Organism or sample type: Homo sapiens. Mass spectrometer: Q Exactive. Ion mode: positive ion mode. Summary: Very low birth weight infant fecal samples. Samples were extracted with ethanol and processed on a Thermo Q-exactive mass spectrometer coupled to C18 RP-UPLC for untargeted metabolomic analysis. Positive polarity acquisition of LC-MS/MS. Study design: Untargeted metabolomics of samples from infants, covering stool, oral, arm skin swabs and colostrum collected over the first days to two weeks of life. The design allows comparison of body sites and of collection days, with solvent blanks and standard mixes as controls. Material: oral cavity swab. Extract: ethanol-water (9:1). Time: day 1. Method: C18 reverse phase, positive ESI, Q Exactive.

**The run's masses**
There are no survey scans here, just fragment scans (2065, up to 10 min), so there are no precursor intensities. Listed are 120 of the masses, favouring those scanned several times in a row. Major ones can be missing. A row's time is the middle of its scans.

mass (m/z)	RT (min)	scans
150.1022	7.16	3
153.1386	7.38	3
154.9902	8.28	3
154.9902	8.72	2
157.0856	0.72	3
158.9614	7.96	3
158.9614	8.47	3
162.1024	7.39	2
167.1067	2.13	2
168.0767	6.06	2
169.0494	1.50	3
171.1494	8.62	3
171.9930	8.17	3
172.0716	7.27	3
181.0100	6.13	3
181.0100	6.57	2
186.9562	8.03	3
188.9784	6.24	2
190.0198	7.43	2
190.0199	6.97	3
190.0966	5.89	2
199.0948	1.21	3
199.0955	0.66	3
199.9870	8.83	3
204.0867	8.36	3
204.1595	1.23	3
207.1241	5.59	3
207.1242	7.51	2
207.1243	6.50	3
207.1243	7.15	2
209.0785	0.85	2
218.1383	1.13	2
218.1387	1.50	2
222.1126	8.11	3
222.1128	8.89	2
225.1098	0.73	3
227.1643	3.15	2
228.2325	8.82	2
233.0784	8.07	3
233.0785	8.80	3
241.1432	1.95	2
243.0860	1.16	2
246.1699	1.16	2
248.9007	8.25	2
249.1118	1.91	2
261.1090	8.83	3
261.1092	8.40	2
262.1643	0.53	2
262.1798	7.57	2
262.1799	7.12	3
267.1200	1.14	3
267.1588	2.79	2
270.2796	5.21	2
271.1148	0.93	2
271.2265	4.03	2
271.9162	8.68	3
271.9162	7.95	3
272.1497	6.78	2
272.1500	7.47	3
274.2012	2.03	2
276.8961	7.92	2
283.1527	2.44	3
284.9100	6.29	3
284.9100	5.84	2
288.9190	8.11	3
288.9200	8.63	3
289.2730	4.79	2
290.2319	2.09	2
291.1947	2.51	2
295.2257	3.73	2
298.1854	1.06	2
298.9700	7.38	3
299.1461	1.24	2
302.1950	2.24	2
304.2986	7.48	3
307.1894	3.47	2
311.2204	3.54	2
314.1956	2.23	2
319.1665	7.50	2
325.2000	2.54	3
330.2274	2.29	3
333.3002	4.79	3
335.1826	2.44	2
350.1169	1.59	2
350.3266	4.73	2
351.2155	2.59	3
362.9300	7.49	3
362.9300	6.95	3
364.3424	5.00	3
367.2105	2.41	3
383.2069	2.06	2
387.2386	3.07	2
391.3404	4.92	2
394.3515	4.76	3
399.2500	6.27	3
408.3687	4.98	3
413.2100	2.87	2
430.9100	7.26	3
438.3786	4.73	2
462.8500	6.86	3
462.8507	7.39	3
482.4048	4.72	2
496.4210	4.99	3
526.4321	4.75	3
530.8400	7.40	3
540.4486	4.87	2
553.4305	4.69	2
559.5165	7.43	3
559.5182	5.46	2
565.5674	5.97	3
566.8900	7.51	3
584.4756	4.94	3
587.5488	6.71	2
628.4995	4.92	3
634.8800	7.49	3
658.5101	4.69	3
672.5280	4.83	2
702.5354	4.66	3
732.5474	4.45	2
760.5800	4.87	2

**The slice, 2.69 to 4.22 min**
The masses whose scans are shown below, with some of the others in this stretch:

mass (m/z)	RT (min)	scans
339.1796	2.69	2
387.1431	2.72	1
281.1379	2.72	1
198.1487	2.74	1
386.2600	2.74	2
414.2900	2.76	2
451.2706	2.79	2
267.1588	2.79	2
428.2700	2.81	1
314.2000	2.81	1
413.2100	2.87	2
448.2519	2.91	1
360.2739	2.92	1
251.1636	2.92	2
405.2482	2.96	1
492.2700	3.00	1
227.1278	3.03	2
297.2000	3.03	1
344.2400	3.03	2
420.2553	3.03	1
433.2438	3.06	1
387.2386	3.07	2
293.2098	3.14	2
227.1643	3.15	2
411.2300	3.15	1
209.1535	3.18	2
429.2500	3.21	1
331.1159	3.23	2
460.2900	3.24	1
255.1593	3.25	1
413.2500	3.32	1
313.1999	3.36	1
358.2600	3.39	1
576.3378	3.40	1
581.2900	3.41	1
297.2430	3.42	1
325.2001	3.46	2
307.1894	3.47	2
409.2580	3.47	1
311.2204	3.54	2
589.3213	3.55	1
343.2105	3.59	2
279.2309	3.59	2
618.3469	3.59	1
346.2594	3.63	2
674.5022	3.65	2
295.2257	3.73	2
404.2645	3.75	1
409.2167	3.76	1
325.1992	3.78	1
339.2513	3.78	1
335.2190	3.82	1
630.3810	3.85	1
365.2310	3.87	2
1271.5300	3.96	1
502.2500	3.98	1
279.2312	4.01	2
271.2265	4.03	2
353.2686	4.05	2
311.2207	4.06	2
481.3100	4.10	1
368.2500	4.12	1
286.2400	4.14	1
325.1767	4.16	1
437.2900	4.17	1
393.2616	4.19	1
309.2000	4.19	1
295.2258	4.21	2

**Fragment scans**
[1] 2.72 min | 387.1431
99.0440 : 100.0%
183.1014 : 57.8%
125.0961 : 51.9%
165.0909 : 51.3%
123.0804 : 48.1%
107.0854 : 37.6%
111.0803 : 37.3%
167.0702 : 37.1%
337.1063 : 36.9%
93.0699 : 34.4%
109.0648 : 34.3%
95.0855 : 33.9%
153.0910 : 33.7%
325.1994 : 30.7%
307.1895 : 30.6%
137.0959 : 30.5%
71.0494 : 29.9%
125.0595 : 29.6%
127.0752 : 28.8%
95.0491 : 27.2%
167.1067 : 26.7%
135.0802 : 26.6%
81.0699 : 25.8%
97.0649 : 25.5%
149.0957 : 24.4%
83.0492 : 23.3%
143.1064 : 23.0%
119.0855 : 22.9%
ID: Tentative composition C21H23O7+. (p = 0.56).
Annotated peaks:
- 337.1063 C20H17O5+
- 183.1014 C10H15O3+
- 167.1067 C10H15O2+
- 167.0702 C9H11O3+
- 165.0909 C10H13O2+
- 153.0910 C9H13O2+
- 149.0957 C10H13O+
- 143.1064 C8H15O2+
- 137.0959 C9H13O+
- 135.0802 C9H11O+
- 127.0752 C7H11O2+
- 125.0961 C8H13O+
- 125.0595 C7H9O2+
- 123.0804 C8H11O+
- 119.0855 C9H11+
- 111.0803 C7H11O+
- 109.0648 C7H9O+
- 107.0854 C8H11+
- 99.0440 C5H7O2+
- 97.0649 C6H9O+
- 95.0855 C7H11+
- 95.0491 C6H7O+
- 93.0699 C7H9+
- 83.0492 C5H7O+
- 81.0699 C6H9+
- 71.0494 C4H7O+

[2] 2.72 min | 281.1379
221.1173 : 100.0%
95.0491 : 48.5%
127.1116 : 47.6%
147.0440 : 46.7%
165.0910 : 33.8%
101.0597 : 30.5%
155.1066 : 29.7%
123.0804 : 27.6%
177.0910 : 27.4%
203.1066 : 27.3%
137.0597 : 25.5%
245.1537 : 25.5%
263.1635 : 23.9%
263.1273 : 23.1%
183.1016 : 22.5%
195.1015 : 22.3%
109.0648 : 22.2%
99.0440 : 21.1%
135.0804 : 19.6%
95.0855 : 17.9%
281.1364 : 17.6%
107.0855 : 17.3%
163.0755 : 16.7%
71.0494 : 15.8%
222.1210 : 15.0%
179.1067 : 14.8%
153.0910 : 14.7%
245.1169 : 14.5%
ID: C15H21O5+; most likely C15H20O5 as [M+H]+. No structure assigned. (p = 0.76).
Annotated peaks:
- 281.1364 precursor
- 263.1273 C15H19O4+ loss of H2O
- 245.1169 C15H17O3+ loss of 2 H2O
- 221.1173 C13H17O3+ loss of C2H4O2
- 203.1066 C13H15O2+ loss of C2H6O3
- 195.1015 C11H15O3+ loss of C4H6O2
- 183.1016 C10H15O3+ loss of C5H6O2
- 179.1067 C11H15O2+
- 177.0910 C11H13O2+
- 165.0910 C10H13O2+
- 163.0755 C10H11O2+
- 155.1066 C9H15O2+
- 153.0910 C9H13O2+
- 147.0440 C9H7O2+
- 137.0597 C8H9O2+
- 135.0804 C9H11O+
- 127.1116 C8H15O+
- 123.0804 C8H11O+
- 109.0648 C7H9O+
- 107.0855 C8H11+
- 101.0597 C5H9O2+
- 99.0440 C5H7O2+
- 95.0855 C7H11+
- 95.0491 C6H7O+
- 71.0494 C4H7O+
Structure candidates for C15H20O5 [M+H]+, most likely first:
- 0.31 Phaseic acid, CC(C=CC1(O)C2(C)COC1(C)CC(=O)C2)=CC(=O)O
- 0.69 other

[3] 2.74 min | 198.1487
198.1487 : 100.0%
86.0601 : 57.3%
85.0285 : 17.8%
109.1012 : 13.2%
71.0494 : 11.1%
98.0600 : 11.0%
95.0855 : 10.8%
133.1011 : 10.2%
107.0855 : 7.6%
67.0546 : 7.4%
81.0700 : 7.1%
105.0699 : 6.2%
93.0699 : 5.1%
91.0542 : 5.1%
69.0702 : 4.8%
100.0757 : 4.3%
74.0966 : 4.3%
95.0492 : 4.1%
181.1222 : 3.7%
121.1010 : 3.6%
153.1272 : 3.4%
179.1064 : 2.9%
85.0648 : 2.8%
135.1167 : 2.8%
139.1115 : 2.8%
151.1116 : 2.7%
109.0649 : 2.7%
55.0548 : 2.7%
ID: Tentative composition C11H20NO2+. (p = 0.81).
Annotated peaks:
- 198.1487 precursor
- 181.1222 C11H17O2+ loss of NH3
- 153.1272 C10H17O+ loss of CH3NO
- 151.1116 C10H15O+ loss of CH5NO
- 139.1115 C9H15O+ loss of C2H5NO
- 135.1167 C10H15+ loss of CH5NO2
- 133.1011 C10H13+
- 121.1010 C9H13+ loss of C2H7NO2
- 109.1012 C8H13+ loss of C3H7NO2
- 109.0649 C7H9O+ loss of C4H11NO
- 107.0855 C8H11+ loss of C3H9NO2
- 105.0699 C8H9+
- 100.0757 C5H10NO+ loss of C6H10O
- 98.0600 C5H8NO+
- 95.0855 C7H11+
- 95.0492 C6H7O+
- 93.0699 C7H9+
- 91.0542 C7H7+
- 86.0601 C4H8NO+
- 85.0648 C5H9O+
- 85.0285 C4H5O2+
- 81.0700 C6H9+
- 74.0966 C4H12N+
- 71.0494 C4H7O+
- 69.0702 C5H9+
- 67.0546 C5H7+
- 55.0548 C4H7+

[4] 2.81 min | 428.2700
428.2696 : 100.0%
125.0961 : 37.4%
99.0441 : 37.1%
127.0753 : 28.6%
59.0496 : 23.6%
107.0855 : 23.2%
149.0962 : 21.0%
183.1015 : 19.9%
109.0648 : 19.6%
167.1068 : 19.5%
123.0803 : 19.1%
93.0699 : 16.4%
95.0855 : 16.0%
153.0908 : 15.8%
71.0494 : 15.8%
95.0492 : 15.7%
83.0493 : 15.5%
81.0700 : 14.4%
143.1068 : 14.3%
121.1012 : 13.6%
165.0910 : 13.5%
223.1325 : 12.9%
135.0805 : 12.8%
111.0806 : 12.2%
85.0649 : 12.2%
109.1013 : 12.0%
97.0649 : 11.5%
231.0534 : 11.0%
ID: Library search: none. Formula: undetermined. Low-mass fragments fit 121.1012 C9H13+, 109.1013 C8H13+, 107.0855 C8H11+, 95.0855 C7H11+, 93.0699 C7H9+, 81.0700 C6H9+, 59.0496 C3H7O+.

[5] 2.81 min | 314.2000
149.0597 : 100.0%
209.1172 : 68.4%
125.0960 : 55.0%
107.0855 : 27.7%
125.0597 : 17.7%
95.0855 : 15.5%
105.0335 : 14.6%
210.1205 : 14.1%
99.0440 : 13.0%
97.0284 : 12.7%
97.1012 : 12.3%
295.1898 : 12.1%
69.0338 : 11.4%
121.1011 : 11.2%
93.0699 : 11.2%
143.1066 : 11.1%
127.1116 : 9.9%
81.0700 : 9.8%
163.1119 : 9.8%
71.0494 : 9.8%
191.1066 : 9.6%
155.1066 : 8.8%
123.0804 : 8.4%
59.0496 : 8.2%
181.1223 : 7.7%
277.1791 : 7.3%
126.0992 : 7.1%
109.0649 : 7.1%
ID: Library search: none. Formula: undetermined. Low-mass fragments fit 121.1011 C9H13+, 107.0855 C8H11+, 97.1012 C7H13+, 95.0855 C7H11+, 93.0699 C7H9+, 81.0700 C6H9+, 59.0496 C3H7O+.

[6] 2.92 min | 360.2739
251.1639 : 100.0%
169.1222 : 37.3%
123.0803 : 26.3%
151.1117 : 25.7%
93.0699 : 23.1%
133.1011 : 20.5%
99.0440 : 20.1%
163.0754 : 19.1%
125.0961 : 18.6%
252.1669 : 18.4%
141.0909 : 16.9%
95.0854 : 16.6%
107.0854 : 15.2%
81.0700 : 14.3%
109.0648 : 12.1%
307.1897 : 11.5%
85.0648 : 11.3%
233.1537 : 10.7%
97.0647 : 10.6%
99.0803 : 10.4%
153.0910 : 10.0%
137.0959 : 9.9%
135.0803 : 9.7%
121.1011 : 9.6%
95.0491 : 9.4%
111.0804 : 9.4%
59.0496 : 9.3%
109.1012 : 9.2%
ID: C19H38NO5+; most likely C19H34O5 as [M+NH4]+. No structure assigned. A better scan would help confirm this. (p = 0.78).
Annotated peaks:
- 169.1222 C10H17O2+
- 163.0754 C10H11O2+
- 153.0910 C9H13O2+
- 151.1117 C10H15O+
- 141.0909 C8H13O2+
- 137.0959 C9H13O+
- 135.0803 C9H11O+
- 133.1011 C10H13+
- 125.0961 C8H13O+
- 123.0803 C8H11O+
- 121.1011 C9H13+
- 111.0804 C7H11O+
- 109.1012 C8H13+
- 109.0648 C7H9O+
- 107.0854 C8H11+
- 99.0803 C6H11O+
- 99.0440 C5H7O2+
- 97.0647 C6H9O+
- 95.0854 C7H11+
- 95.0491 C6H7O+
- 93.0699 C7H9+
- 85.0648 C5H9O+
- 81.0700 C6H9+
- 59.0496 C3H7O+

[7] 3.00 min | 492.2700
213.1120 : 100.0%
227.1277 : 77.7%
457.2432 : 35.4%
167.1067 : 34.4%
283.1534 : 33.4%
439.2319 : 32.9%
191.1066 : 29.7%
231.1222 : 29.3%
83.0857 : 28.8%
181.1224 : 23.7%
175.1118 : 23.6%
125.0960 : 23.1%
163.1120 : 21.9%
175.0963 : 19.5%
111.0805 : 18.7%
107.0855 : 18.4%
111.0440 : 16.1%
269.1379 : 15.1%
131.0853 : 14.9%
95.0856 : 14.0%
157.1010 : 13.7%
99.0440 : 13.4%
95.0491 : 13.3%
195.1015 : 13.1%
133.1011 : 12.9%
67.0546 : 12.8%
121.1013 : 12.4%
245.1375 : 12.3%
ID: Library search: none. Formula: undetermined. Low-mass fragments fit 157.1010 C12H13+, 133.1011 C10H13+, 131.0853 C10H11+, 121.1013 C9H13+, 107.0855 C8H11+, 95.0856 C7H11+, 83.0857 C6H11+, 67.0546 C5H7+.

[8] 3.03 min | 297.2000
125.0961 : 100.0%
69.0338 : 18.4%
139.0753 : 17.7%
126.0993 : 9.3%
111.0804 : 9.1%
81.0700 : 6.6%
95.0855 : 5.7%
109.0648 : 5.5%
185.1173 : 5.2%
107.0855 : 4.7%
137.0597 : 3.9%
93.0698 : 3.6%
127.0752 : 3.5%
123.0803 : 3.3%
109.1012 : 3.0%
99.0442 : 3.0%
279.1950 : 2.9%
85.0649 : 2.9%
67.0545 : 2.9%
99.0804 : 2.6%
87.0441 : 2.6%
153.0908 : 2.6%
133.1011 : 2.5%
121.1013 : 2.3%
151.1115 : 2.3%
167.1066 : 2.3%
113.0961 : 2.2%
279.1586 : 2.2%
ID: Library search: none. Formula: undetermined. Low-mass fragments fit 95.0855 C7H11+, 81.0700 C6H9+.

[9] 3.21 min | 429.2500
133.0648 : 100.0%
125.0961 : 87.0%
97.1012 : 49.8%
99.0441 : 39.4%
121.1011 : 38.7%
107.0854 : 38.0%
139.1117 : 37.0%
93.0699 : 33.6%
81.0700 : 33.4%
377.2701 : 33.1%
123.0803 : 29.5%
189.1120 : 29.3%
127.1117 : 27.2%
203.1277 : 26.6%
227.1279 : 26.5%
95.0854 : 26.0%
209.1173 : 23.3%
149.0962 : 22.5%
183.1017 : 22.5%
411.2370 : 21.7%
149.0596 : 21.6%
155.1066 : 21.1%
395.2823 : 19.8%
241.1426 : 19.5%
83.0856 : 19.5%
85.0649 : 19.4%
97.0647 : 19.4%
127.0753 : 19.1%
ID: The ion is C22H37O8+. A better scan would help confirm this. (p = 0.94).
Annotated peaks:
- 411.2370 C22H35O7+ loss of H2O
- 241.1426 C13H21O4+
- 227.1279 C12H19O4+
- 209.1173 C12H17O3+
- 203.1277 C10H19O4+
- 189.1120 C9H17O4+
- 183.1017 C10H15O3+
- 155.1066 C9H15O2+
- 149.0962 C10H13O+
- 149.0596 C9H9O2+
- 139.1117 C9H15O+
- 133.0648 C9H9O+
- 127.1117 C8H15O+
- 127.0753 C7H11O2+
- 125.0961 C8H13O+
- 123.0803 C8H11O+
- 121.1011 C9H13+
- 107.0854 C8H11+
- 99.0441 C5H7O2+
- 97.1012 C7H13+
- 97.0647 C6H9O+
- 95.0854 C7H11+
- 93.0699 C7H9+
- 85.0649 C5H9O+
- 83.0856 C6H11+
- 81.0700 C6H9+

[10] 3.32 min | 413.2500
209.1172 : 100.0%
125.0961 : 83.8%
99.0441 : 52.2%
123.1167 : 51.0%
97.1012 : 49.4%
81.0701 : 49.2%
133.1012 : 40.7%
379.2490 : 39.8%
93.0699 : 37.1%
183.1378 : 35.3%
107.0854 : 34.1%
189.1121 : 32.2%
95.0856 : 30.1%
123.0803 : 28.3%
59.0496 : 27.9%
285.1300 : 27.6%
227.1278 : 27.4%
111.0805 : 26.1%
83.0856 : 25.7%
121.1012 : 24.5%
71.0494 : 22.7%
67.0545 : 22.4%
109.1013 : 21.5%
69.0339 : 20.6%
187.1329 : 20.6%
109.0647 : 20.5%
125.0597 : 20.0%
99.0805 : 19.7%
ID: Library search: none. Formula candidates: C20H38NaO7+, score 0.14. Low-mass fragments fit 133.1012 C10H13+, 123.1167 C9H15+, 121.1012 C9H13+, 109.1013 C8H13+, 107.0854 C8H11+, 97.1012 C7H13+, 95.0856 C7H11+, 93.0699 C7H9+, 83.0856 C6H11+, 81.0701 C6H9+, 67.0545 C5H7+, 59.0496 C3H7O+.

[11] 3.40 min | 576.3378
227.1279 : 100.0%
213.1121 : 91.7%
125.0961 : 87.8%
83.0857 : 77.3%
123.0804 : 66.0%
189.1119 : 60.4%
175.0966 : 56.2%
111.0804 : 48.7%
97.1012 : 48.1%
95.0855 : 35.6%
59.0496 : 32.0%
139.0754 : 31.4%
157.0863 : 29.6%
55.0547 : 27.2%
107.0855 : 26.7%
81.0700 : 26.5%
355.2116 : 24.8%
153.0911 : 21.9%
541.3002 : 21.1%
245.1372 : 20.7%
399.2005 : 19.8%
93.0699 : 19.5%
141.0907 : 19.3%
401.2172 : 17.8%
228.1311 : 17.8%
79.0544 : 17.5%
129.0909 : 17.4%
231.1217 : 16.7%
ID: Tentative composition C28H50NO11+. (p = 0.56).
Annotated peaks:
- 541.3002 C28H45O10+ loss of H2O + NH3
- 401.2172 C20H33O8+
- 399.2005 C20H31O8+
- 355.2116 C19H31O6+
- 245.1372 C12H21O5+
- 231.1217 C11H19O5+
- 227.1279 C12H19O4+
- 213.1121 C11H17O4+
- 189.1119 C9H17O4+
- 175.0966 C8H15O4+
- 157.0863 C8H13O3+
- 153.0911 C9H13O2+
- 141.0907 C8H13O2+
- 139.0754 C8H11O2+
- 129.0909 C7H13O2+
- 125.0961 C8H13O+
- 123.0804 C8H11O+
- 111.0804 C7H11O+
- 107.0855 C8H11+
- 97.1012 C7H13+
- 95.0855 C7H11+
- 93.0699 C7H9+
- 83.0857 C6H11+
- 81.0700 C6H9+
- 79.0544 C6H7+
- 59.0496 C3H7O+
- 55.0547 C4H7+

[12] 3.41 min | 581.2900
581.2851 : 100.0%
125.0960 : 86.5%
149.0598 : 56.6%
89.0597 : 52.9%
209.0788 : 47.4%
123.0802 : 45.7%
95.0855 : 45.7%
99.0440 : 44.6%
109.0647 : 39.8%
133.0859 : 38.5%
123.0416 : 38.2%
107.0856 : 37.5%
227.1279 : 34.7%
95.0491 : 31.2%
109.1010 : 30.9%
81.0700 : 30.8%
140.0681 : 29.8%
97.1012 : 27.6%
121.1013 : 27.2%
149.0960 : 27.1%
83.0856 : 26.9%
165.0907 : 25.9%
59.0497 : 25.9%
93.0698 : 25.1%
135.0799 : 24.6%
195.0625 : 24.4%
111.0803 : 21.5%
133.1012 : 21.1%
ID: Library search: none. Formula: undetermined. Low-mass fragments fit 133.1012 C10H13+, 121.1013 C9H13+, 109.1010 C8H13+, 107.0856 C8H11+, 97.1012 C7H13+, 95.0855 C7H11+, 93.0698 C7H9+, 89.0597 C4H9O2+, 83.0856 C6H11+, 81.0700 C6H9+, 59.0497 C3H7O+.

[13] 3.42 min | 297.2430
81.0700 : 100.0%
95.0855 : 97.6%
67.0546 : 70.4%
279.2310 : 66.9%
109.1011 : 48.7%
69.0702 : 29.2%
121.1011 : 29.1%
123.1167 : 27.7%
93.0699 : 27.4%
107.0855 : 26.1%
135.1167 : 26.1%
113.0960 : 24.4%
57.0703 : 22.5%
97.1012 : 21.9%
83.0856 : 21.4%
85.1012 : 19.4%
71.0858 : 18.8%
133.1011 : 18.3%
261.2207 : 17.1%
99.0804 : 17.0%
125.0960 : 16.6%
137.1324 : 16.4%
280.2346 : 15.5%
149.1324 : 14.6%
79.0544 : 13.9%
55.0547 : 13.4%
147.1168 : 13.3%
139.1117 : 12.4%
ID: Tentatively the lipid FA 18:1;O2 (C18H34O4, [M+H-H2O]+). (p = 0.55).
Annotated peaks:
- 279.2310 C18H31O2+ loss of H2O
- 261.2207 C18H29O+ loss of 2 H2O
- 149.1324 C11H17+
- 147.1168 C11H15+
- 139.1117 C9H15O+
- 137.1324 C10H17+
- 135.1167 C10H15+
- 133.1011 C10H13+
- 125.0960 C8H13O+
- 123.1167 C9H15+
- 121.1011 C9H13+
- 113.0960 C7H13O+
- 109.1011 C8H13+
- 107.0855 C8H11+
- 99.0804 C6H11O+
- 97.1012 C7H13+
- 95.0855 C7H11+
- 93.0699 C7H9+
- 85.1012 C6H13+
- 83.0856 C6H11+
- 81.0700 C6H9+
- 79.0544 C6H7+
- 71.0858 C5H11+
- 69.0702 C5H9+
- 67.0546 C5H7+
- 57.0703 C4H9+
- 55.0547 C4H7+

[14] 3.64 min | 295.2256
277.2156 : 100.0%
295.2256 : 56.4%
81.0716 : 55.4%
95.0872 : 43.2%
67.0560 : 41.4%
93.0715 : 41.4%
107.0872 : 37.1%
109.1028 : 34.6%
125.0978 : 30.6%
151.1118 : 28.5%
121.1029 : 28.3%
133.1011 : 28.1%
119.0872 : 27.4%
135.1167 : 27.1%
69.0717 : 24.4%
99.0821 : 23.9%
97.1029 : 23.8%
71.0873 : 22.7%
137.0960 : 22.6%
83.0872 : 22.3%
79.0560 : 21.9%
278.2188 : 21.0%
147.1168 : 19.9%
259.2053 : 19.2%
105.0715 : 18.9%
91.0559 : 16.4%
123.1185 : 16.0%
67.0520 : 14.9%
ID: The ion is C18H31O3+. A better scan would help confirm this. Much of the strong signal is not assigned to this ion.

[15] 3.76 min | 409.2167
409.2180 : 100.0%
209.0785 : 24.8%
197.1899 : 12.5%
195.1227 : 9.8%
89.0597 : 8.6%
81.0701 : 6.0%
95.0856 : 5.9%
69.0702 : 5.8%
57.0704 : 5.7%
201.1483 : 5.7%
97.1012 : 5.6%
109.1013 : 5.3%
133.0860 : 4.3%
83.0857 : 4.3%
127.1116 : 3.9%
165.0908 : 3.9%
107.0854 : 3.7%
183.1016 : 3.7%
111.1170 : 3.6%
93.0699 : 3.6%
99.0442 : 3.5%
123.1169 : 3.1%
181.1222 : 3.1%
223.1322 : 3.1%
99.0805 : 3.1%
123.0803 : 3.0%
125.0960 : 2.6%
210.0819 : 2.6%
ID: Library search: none. Formula: undetermined. Low-mass fragments fit 123.1169 C9H15+, 111.1170 C8H15+, 109.1013 C8H13+, 107.0854 C8H11+, 97.1012 C7H13+, 95.0856 C7H11+, 93.0699 C7H9+, 89.0597 C4H9O2+, 83.0857 C6H11+, 81.0701 C6H9+, 69.0702 C5H9+, 57.0704 C4H9+.

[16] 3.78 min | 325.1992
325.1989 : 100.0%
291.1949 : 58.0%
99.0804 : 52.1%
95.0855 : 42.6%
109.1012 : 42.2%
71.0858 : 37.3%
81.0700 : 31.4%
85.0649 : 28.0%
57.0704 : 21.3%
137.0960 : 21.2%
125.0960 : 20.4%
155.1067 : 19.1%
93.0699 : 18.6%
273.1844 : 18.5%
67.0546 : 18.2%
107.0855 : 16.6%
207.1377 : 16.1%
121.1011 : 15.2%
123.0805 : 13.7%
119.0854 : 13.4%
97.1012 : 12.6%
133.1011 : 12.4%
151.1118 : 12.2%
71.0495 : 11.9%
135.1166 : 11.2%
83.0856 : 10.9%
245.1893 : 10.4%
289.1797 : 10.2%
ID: Tentative composition C18H29O5+. (p = 0.85).
Annotated peaks:
- 325.1989 precursor
- 289.1797 C18H25O3+ loss of 2 H2O
- 245.1893 C17H25O+ loss of CH4O4
- 207.1377 C13H19O2+
- 155.1067 C9H15O2+
- 151.1118 C10H15O+
- 137.0960 C9H13O+
- 135.1166 C10H15+
- 133.1011 C10H13+
- 125.0960 C8H13O+
- 123.0805 C8H11O+
- 121.1011 C9H13+
- 119.0854 C9H11+
- 109.1012 C8H13+
- 107.0855 C8H11+
- 99.0804 C6H11O+
- 97.1012 C7H13+
- 95.0855 C7H11+
- 93.0699 C7H9+
- 85.0649 C5H9O+
- 83.0856 C6H11+
- 81.0700 C6H9+
- 71.0858 C5H11+
- 71.0495 C4H7O+
- 67.0546 C5H7+
- 57.0704 C4H9+

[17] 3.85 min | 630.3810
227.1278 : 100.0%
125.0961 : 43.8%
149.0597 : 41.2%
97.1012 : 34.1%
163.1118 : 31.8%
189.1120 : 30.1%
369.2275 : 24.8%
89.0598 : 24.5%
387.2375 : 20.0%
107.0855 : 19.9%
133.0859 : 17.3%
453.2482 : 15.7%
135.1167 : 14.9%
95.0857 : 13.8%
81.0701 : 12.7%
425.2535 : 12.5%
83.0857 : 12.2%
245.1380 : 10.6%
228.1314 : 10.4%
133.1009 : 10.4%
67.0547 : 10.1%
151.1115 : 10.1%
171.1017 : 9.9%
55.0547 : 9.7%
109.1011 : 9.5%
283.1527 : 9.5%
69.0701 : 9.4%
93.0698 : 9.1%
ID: C32H56NO11+; most likely C32H52O11 as [M+NH4]+. No structure assigned. (p = 0.73).
Annotated peaks:
- 453.2482 C24H37O8+
- 425.2535 C23H37O7+
- 387.2375 C20H35O7+
- 369.2275 C20H33O6+
- 283.1527 C15H23O5+
- 245.1380 C12H21O5+
- 227.1278 C12H19O4+
- 189.1120 C9H17O4+
- 171.1017 C9H15O3+
- 163.1118 C11H15O+
- 151.1115 C10H15O+
- 149.0597 C9H9O2+
- 135.1167 C10H15+
- 133.1009 C10H13+
- 133.0859 C6H13O3+
- 125.0961 C8H13O+
- 109.1011 C8H13+
- 107.0855 C8H11+
- 97.1012 C7H13+
- 95.0857 C7H11+
- 93.0698 C7H9+
- 89.0598 C4H9O2+
- 83.0857 C6H11+
- 81.0701 C6H9+
- 69.0701 C5H9+
- 67.0547 C5H7+
- 55.0547 C4H7+

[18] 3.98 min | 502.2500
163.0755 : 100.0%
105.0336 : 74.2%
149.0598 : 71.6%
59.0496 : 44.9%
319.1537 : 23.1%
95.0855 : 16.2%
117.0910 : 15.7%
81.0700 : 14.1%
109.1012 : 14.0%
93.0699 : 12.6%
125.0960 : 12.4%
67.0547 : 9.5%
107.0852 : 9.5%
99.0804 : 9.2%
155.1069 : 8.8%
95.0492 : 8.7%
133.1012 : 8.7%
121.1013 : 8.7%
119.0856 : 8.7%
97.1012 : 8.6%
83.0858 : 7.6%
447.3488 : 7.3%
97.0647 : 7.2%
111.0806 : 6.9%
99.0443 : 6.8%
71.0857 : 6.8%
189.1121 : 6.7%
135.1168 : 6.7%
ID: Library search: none. Formula: undetermined. Low-mass fragments fit 135.1168 C10H15+, 133.1012 C10H13+, 121.1013 C9H13+, 119.0856 C9H11+, 109.1012 C8H13+, 107.0852 C8H11+, 97.1012 C7H13+, 95.0855 C7H11+, 93.0699 C7H9+, 83.0858 C6H11+, 81.0700 C6H9+, 71.0857 C5H11+, 67.0547 C5H7+, 59.0496 C3H7O+.

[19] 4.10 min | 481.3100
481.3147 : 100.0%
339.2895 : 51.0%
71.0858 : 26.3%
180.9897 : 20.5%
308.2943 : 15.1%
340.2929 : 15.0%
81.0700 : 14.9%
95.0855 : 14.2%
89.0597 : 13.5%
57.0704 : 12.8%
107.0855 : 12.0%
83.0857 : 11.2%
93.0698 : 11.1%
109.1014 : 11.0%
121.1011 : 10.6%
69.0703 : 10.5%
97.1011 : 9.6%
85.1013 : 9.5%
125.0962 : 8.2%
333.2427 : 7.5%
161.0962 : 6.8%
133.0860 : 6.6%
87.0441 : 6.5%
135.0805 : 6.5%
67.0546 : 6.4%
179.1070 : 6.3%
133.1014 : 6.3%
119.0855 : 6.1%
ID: Likely the lipid LPE 18:1 (C23H46NO7P, [M+H]+). The selected precursor is its M+1 isotope peak. (p = 0.71)

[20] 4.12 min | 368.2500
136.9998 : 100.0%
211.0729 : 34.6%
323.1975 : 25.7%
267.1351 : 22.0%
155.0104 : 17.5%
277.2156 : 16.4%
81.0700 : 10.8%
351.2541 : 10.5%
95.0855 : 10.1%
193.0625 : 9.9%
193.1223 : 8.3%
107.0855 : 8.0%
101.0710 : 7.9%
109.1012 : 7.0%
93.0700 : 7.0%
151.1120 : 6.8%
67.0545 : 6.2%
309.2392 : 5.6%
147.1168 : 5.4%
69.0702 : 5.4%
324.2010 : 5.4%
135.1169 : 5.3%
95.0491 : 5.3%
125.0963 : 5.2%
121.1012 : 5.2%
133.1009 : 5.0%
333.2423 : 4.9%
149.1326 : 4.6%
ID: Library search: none. Formula: undetermined. Low-mass fragments fit 147.1168 C11H15+, 135.1169 C10H15+, 121.1012 C9H13+, 109.1012 C8H13+, 107.0855 C8H11+, 101.0710 C4H9N2O+, 95.0855 C7H11+, 93.0700 C7H9+, 81.0700 C6H9+, 69.0702 C5H9+, 67.0545 C5H7+.

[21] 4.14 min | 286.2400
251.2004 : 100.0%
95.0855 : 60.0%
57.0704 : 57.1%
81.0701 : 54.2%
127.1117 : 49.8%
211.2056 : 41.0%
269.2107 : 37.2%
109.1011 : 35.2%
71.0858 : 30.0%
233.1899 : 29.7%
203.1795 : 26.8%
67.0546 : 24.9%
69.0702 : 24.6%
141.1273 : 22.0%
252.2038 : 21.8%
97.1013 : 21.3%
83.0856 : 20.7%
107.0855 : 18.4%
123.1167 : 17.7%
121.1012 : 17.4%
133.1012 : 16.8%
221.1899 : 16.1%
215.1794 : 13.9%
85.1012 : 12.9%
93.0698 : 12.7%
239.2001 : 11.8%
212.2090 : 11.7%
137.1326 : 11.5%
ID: Tentative composition C16H32NO3+. (p = 0.80).
Annotated peaks:
- 269.2107 C16H29O3+ loss of NH3
- 251.2004 C16H27O2+ loss of H2O + NH3
- 239.2001 C15H27O2+ loss of CH5NO
- 233.1899 C16H25O+ loss of 2 H2O + NH3
- 221.1899 C15H25O+
- 215.1794 C16H23+
- 211.2056 C14H27O+ loss of C2H5NO2
- 203.1795 C15H23+
- 141.1273 C9H17O+
- 137.1326 C10H17+
- 133.1012 C10H13+
- 127.1117 C8H15O+
- 123.1167 C9H15+
- 121.1012 C9H13+
- 109.1011 C8H13+
- 107.0855 C8H11+
- 97.1013 C7H13+
- 95.0855 C7H11+
- 93.0698 C7H9+
- 85.1012 C6H13+
- 83.0856 C6H11+
- 81.0701 C6H9+
- 71.0858 C5H11+
- 69.0702 C5H9+
- 67.0546 C5H7+
- 57.0704 C4H9+

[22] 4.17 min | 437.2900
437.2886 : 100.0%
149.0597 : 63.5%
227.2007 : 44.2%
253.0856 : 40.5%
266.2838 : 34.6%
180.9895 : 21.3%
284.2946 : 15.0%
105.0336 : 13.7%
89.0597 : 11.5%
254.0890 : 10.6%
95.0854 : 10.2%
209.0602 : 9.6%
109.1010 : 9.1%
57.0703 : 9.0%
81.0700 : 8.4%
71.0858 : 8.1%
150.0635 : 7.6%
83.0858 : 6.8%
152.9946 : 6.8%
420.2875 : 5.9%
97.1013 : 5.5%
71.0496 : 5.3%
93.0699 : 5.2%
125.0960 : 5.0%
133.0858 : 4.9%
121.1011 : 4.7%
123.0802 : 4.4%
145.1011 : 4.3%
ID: [M+H]+ of C25H40O6; a weak lead is 2-[2-(2-dodecanoyloxyethoxy)ethoxy]ethyl benzoate, CCCCCCCCCCCC(=O)OCCOCCOCCOC(=O)c1ccccc1 or something close to it. (p = 0.60). Class: Benzene and substituted derivatives.
Annotated peaks:
- 437.2886 precursor
- 227.2007 C14H27O2+
- 209.0602 C14H9O2+
- 149.0597 C9H9O2+
- 145.1011 C11H13+
- 125.0960 C8H13O+
- 123.0802 C8H11O+
- 121.1011 C9H13+
- 109.1010 C8H13+
- 105.0336 C7H5O+
- 97.1013 C7H13+
- 95.0854 C7H11+
- 93.0699 C7H9+
- 83.0858 C6H11+
- 81.0700 C6H9+
- 71.0858 C5H11+
- 71.0496 C4H7O+
- 57.0703 C4H9+

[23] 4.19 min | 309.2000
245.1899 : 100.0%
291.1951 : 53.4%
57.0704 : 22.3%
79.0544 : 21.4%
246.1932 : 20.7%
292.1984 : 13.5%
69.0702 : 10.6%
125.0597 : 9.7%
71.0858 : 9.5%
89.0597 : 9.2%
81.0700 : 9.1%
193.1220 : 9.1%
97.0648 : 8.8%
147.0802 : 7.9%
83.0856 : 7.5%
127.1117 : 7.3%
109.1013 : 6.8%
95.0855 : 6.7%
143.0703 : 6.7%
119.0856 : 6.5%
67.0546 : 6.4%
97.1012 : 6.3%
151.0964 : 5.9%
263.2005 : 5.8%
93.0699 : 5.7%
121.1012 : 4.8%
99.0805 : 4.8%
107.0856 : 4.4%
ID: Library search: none. Formula: undetermined. Low-mass fragments fit 119.0856 C9H11+, 109.1013 C8H13+, 97.1012 C7H13+, 95.0855 C7H11+, 93.0699 C7H9+, 89.0597 C4H9O2+, 83.0856 C6H11+, 81.0700 C6H9+, 79.0544 C6H7+, 71.0858 C5H11+, 69.0702 C5H9+, 67.0546 C5H7+, 57.0704 C4H9+.

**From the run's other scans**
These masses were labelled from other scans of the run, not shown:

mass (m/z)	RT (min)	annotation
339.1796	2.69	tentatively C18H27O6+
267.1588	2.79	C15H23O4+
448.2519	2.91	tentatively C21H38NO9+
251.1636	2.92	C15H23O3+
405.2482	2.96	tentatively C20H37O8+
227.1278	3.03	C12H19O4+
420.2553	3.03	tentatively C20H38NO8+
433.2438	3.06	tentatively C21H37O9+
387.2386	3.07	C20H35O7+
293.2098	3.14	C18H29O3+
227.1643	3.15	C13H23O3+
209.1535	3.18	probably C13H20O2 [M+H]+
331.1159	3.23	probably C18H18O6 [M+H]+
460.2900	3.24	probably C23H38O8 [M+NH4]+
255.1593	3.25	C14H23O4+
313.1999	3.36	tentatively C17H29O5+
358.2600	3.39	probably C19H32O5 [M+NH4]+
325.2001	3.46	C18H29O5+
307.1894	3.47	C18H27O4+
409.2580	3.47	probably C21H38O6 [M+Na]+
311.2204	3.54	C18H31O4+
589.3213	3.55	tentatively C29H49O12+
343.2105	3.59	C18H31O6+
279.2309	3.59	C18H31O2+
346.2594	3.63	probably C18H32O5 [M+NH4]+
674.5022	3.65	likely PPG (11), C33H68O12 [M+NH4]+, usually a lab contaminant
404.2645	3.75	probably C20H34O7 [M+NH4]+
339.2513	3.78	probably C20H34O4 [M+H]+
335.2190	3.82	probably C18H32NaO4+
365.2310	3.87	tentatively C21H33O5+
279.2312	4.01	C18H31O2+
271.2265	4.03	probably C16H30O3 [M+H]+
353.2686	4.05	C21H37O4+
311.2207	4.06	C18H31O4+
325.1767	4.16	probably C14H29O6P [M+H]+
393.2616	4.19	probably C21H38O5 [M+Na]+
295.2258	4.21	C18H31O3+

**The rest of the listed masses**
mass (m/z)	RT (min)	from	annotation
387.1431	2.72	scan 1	tentatively C21H23O7+
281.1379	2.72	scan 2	probably C15H20O5 [M+H]+
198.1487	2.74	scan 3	tentatively C11H20NO2+
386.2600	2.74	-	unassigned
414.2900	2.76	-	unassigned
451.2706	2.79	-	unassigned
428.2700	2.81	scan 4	unassigned
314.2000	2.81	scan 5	unassigned
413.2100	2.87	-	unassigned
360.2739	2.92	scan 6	probably C19H34O5 [M+NH4]+
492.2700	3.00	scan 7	unassigned
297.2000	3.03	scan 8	unassigned
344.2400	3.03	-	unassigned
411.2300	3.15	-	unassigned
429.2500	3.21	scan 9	probably C22H37O8+
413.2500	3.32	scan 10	unassigned
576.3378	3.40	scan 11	tentatively C28H50NO11+
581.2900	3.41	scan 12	unassigned
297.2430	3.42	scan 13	tentatively FA 18:1;O2, C18H34O4 [M+H-H2O]+
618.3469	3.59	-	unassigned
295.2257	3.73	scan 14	probably C18H31O3+ (the spectrum may be mixed)
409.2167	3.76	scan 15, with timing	probably [M+Na]+ of the molecule that gives 404.2645 (C20H34O7)
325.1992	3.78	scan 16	tentatively C18H29O5+
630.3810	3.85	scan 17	probably C32H52O11 [M+NH4]+
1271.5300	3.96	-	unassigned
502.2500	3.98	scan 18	unassigned
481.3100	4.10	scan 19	perhaps an isotope peak of C23H47NO7P+
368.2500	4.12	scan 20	unassigned
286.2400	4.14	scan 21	tentatively C16H32NO3+
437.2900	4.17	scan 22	tentatively 2-[2-(2-dodecanoyloxyethoxy)ethoxy]ethyl benzoate or an isomer, C25H40O6 [M+H]+, usually a lab contaminant
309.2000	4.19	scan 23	unassigned

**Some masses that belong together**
- At 3.75 min, 2 masses probably come from one molecule, C20H34O7: 404.2645 [M+NH4]+ and 409.2167 [M+Na]+.